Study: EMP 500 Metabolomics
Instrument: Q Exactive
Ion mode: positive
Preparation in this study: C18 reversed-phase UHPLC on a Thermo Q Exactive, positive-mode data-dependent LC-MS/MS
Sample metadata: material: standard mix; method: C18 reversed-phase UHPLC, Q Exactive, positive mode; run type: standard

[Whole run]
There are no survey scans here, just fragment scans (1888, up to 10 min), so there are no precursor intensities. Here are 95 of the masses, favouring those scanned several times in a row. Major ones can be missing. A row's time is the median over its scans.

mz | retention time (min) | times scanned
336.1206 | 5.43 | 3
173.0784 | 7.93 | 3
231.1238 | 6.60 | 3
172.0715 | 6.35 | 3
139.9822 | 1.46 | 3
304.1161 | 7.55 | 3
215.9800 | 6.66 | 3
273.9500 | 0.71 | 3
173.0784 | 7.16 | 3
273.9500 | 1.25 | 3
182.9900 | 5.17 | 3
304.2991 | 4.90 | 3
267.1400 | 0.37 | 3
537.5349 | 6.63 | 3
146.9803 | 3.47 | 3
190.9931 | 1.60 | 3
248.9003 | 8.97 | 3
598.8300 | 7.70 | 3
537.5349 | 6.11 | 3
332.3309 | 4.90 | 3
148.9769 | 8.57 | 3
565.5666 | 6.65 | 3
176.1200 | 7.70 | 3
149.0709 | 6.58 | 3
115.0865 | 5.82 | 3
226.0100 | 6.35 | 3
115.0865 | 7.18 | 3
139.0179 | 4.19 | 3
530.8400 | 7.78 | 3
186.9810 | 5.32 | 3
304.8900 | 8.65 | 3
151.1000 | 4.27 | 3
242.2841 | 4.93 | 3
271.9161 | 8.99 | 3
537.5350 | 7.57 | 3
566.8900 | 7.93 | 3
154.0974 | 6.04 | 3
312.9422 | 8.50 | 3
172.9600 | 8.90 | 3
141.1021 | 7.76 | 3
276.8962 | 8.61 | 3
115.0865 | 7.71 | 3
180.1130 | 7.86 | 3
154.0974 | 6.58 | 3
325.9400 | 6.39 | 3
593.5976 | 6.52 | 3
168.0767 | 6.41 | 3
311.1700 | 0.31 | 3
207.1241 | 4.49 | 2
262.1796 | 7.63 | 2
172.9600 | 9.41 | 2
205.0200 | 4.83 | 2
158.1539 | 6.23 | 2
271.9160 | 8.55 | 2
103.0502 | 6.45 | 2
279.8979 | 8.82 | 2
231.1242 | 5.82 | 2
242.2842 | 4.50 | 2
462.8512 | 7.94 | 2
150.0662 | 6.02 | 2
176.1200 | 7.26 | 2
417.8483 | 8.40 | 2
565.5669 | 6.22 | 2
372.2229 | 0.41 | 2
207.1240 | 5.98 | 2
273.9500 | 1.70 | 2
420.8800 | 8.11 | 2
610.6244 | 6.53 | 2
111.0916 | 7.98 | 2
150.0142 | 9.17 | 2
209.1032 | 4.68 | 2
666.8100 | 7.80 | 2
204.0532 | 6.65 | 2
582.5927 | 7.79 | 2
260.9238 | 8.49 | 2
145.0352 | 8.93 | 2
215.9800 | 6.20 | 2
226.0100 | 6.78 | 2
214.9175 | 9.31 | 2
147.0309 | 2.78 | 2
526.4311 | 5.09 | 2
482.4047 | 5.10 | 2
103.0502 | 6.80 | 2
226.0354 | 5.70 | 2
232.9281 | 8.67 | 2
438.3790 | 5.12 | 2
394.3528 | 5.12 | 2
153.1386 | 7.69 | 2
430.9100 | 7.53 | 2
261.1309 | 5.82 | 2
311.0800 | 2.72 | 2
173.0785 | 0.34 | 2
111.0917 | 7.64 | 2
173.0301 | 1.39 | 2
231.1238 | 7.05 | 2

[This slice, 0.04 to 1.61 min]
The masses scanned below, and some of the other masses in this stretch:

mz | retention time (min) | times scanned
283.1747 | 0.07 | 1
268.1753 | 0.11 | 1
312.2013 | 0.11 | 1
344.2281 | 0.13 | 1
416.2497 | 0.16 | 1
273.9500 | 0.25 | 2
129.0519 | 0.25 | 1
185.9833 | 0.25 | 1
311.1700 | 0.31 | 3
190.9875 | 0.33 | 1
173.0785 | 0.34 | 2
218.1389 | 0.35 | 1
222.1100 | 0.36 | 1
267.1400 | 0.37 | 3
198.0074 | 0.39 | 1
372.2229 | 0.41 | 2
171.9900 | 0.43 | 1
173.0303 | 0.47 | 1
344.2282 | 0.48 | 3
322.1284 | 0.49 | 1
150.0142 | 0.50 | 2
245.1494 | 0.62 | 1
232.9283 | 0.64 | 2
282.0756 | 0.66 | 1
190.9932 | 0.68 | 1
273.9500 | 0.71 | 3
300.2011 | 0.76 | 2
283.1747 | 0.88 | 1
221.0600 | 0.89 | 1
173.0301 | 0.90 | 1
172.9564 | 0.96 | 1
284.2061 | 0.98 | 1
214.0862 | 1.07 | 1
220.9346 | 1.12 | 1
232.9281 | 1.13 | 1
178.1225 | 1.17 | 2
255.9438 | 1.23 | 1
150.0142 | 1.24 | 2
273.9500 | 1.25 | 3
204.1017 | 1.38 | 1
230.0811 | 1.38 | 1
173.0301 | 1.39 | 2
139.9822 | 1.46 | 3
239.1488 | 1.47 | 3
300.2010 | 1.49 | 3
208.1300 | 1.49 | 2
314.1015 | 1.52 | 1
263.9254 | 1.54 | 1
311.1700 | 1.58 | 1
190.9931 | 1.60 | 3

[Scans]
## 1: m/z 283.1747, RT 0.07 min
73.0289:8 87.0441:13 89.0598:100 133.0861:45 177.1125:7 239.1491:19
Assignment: [M+H]+ of Hexaethylene glycol (C12H26O7); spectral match. OCCOCCOCCOCCOCCOCCO. (Organic oxygen compounds > Organooxygen compounds)

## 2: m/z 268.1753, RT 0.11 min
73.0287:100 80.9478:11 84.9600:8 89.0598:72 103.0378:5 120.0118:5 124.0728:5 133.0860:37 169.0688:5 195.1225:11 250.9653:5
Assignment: Likely formula C11H22O6 ([M+NH4]+, ion C11H26NO6+). Estimated probability 0.97.
Ranked candidates for C11H22O6 [M+NH4]+: 0.10 CCOCCOCCOCCOCCOC=O (in silico); 0.09 3-[2-[2-[2-(2-hydroxyethoxy)ethoxy]ethoxy]ethoxy]propanal, O=CCCOCCOCCOCCOCCO; 0.04 2-[2-[2-[2-(oxiran-2-ylmethoxy)ethoxy]ethoxy]ethoxy]ethanol, OCCOCCOCCOCCOCC1CO1; 0.77 other

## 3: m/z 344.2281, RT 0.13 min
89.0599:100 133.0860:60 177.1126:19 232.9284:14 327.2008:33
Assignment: Assigned ions: 327.2008 C14H31O8+, 177.1126 C8H17O4+, 133.0860 C6H13O3+, 89.0599 C4H9O2+. heptaethylene glycol, OCCOCCOCCOCCOCCOCCOCCO; C14H30O8, [M+NH4]+. No standard was run. Estimated probability 0.95. Likely class: Organooxygen compounds.
Ranked candidates for C14H30O8 [M+NH4]+: 0.95 heptaethylene glycol, OCCOCCOCCOCCOCCOCCOCCO; 0.05 other

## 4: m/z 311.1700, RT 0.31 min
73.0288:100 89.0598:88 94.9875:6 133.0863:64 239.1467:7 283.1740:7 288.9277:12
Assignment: Likely formula C13H26O8 ([M+H]+, ion C13H27O8+). Estimated probability 0.98. Likely class: Carboxylic acids and derivatives.
Ranked candidates for C13H26O8 [M+H]+: 0.58 O=COCCOCCOCCOCCOCCOCCO; 0.03 O=C(O)CCOCCOCCOCCOCCOCCO; 0.39 other

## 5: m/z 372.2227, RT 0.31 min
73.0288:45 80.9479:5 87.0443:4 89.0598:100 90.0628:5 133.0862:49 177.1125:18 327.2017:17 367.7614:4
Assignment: Assigned product ions: 177.1125 C8H17O4+, 133.0862 C6H13O3+, 89.0598 C4H9O2+, 73.0288 C3H5O2+. Likely formula C15H30O9 ([M+NH4]+, ion C15H34NO9+). Estimated probability 0.98. Likely class: Carboxylic acids and derivatives.
Ranked candidates for C15H30O9 [M+NH4]+: 0.22 O=COCCOCCOCCOCCOCCOCCOCCO (in silico); 0.05 O=C(O)CCOCCOCCOCCOCCOCCOCCO; 0.73 other

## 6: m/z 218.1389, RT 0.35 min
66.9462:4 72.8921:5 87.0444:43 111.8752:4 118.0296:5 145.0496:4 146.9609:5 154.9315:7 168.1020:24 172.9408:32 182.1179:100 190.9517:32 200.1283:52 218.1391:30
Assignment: Peaks explained: 200.1283 C10H18NO3+, 182.1179 C10H16NO2+. Composition C10H20NO4+; not identified further. Estimated probability 0.99.

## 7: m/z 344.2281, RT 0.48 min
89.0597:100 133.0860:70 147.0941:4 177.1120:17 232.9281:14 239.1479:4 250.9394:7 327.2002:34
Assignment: heptaethylene glycol, OCCOCCOCCOCCOCCOCCOCCO; C14H30O8, [M+NH4]+. No standard was run. Estimated probability 0.95. Likely class: Organooxygen compounds.
Ranked candidates for C14H30O8 [M+NH4]+: 0.95 heptaethylene glycol, OCCOCCOCCOCCOCCOCCOCCO; 0.05 other

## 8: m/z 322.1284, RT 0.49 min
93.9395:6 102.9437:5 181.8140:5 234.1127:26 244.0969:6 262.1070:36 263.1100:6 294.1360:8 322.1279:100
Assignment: Likely formula C16H19NO6 ([M+H]+, ion C16H20NO6+). Estimated probability 0.94.

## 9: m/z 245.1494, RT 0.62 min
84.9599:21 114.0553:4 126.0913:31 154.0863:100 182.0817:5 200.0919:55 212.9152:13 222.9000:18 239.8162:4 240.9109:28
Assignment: Composition C11H21N2O4+; not identified further. Estimated probability 0.99.

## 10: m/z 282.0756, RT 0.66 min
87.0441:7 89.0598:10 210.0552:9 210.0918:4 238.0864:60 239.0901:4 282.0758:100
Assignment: Ion formula probably C16H12NO4+. Estimated probability 0.63.

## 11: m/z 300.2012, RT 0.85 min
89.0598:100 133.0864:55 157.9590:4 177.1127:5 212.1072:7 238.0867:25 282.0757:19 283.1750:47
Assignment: Assigned product ions: 283.1750 C12H27O7+, 133.0864 C6H13O3+, 89.0598 C4H9O2+. Hexaethylene glycol, OCCOCCOCCOCCOCCOCCO; C12H26O7, [M+NH4]+. No standard was run. Estimated probability 0.90. Likely class: Organooxygen compounds.
Ranked candidates for C12H26O7 [M+NH4]+: 0.90 Hexaethylene glycol, OCCOCCOCCOCCOCCOCCO; 0.10 other

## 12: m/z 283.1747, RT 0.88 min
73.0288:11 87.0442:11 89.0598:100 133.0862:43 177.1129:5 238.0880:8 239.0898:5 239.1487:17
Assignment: Level 2: Hexaethylene glycol | C12H26O7 | [M+H]+ | OCCOCCOCCOCCOCCOCCO. (Organic oxygen compounds / Organooxygen compounds)

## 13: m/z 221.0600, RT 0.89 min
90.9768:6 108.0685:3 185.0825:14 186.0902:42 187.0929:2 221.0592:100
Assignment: Likely formula C10H9ClN4 ([M+H]+, ion C10H10ClN4+). Estimated probability 0.97.
Ranked candidates for C10H9ClN4 [M+H]+: 0.21 4-N-(6-chloropyridazin-3-yl)benzene-1,4-diamine, Nc1ccc(Nc2ccc(Cl)nn2)cc1; 0.04 4-N-(5-chloropyrimidin-2-yl)benzene-1,4-diamine, Nc1ccc(Nc2ncc(Cl)cn2)cc1; 0.03 Nc1ccc(Nc2nccc(Cl)n2)cc1 (in silico); 0.72 other

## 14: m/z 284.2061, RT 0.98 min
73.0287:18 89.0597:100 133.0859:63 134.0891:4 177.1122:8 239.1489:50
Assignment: Peaks explained: 239.1489 C10H23O6+, 133.0859 C6H13O3+, 89.0597 C4H9O2+, 73.0287 C3H5O2+. Likely formula C12H26O6 ([M+NH4]+, ion C12H30NO6+). Estimated probability 0.92. Likely class: Organooxygen compounds.
Ranked candidates for C12H26O6 [M+NH4]+: 0.54 3,6,9,12,15-Pentaoxaheptadecan-1-ol, CCOCCOCCOCCOCCOCCO; 0.46 other

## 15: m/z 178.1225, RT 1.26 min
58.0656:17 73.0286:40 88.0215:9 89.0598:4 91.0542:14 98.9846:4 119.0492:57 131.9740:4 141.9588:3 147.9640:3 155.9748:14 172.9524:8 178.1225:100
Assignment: Composition C11H16NO+; not identified further. Estimated probability 1.00.
Ranked candidates for C11H16NO [M]+: 0.40 trimethyl(phenacyl)azanium, C[N+](C)(C)CC(=O)c1ccccc1; 0.14 (2-formylphenyl)methyl-trimethylazanium, C[N+](C)(C)Cc1ccccc1C=O; 0.10 (3-formylphenyl)methyl-trimethylazanium, C[N+](C)(C)Cc1cccc(C=O)c1; 0.03 (4-formylphenyl)methyl-trimethylazanium, C[N+](C)(C)Cc1ccc(C=O)cc1; 0.33 other

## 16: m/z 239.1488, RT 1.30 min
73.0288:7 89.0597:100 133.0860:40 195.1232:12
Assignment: Composition C10H23O6+; not identified further. Estimated probability 1.00. Likely class: Organooxygen compounds.

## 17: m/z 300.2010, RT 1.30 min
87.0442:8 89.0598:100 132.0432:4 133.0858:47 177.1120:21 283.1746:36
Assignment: Assigned ions: 283.1746 C12H27O7+, 133.0858 C6H13O3+, 89.0598 C4H9O2+. Hexaethylene glycol, OCCOCCOCCOCCOCCOCCO; C12H26O7, [M+NH4]+. No standard was run. Estimated probability 0.94. Likely class: Organooxygen compounds.
Ranked candidates for C12H26O7 [M+NH4]+: 0.94 Hexaethylene glycol, OCCOCCOCCOCCOCCOCCO; 0.06 other

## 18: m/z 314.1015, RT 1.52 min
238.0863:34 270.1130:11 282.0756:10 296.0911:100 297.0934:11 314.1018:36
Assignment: Likely formula C17H15NO5 ([M+H]+, ion C17H16NO5+). Estimated probability 0.93.

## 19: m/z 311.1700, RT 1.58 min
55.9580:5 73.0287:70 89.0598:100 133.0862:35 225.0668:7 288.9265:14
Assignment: Fragments: 133.0862 C6H13O3+, 89.0598 C4H9O2+, 73.0287 C3H5O2+. Likely formula C13H26O8 ([M+H]+, ion C13H27O8+). Estimated probability 0.97. Likely class: Carboxylic acids and derivatives.
Ranked candidates for C13H26O8 [M+H]+: 0.58 O=COCCOCCOCCOCCOCCOCCO; 0.03 O=C(O)CCOCCOCCOCCOCCOCCO; 0.39 other

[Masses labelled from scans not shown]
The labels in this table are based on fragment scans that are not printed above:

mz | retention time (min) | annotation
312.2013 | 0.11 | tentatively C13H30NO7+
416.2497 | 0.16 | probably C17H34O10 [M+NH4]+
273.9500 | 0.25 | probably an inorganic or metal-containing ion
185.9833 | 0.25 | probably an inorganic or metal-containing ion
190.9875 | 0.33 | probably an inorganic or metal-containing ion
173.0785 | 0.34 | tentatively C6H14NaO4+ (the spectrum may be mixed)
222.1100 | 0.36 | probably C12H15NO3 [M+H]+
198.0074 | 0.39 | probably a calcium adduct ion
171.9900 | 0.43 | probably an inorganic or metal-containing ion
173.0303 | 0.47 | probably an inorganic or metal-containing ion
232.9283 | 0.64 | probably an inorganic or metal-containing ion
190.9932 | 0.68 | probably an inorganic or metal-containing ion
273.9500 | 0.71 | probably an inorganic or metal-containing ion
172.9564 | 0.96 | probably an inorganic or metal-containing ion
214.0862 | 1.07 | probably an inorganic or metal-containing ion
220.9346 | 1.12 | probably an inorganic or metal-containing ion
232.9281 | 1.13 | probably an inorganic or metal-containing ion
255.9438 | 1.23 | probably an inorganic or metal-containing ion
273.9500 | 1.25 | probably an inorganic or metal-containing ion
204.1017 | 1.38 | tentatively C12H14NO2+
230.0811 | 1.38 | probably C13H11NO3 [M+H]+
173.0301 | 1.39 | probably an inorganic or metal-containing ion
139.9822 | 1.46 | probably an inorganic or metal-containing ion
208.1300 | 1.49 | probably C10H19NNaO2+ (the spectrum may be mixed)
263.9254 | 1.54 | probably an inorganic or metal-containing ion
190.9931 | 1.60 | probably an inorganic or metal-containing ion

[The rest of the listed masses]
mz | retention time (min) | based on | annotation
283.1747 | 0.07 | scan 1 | putatively Hexaethylene glycol, C12H26O7 [M+H]+, usually a lab contaminant
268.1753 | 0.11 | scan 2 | probably C11H22O6 [M+NH4]+
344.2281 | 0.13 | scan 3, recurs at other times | heptaethylene glycol, C14H30O8 [M+NH4]+, usually a lab contaminant (perhaps background, or a peak's tail)
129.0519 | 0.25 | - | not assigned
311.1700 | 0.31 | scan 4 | probably C13H26O8 [M+H]+
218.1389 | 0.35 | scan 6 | C10H20NO4+
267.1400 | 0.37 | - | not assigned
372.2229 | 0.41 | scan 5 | probably C15H30O9 [M+NH4]+
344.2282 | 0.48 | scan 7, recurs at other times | heptaethylene glycol, C14H30O8 [M+NH4]+, usually a lab contaminant (perhaps background, or a peak's tail)
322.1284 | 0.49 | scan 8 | probably C16H19NO6 [M+H]+
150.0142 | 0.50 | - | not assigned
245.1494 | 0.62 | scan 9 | C11H21N2O4+
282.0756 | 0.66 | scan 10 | tentatively C16H12NO4+
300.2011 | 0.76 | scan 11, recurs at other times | Hexaethylene glycol, C12H26O7 [M+NH4]+, usually a lab contaminant (perhaps background, or a peak's tail)
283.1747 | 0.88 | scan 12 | putatively Hexaethylene glycol, C12H26O7 [M+H]+, usually a lab contaminant
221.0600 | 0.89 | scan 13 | probably C10H9ClN4 [M+H]+
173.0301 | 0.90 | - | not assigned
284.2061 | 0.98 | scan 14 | probably C12H26O6 [M+NH4]+
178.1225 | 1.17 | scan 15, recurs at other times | C11H16NO+ (perhaps background, or a peak's tail)
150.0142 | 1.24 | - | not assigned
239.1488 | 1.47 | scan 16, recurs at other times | C10H23O6+ (perhaps background, or a peak's tail)
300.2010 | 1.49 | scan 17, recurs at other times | Hexaethylene glycol, C12H26O7 [M+NH4]+, usually a lab contaminant (perhaps background, or a peak's tail)
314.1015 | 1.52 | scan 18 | probably C17H15NO5 [M+H]+
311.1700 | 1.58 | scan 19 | probably C13H26O8 [M+H]+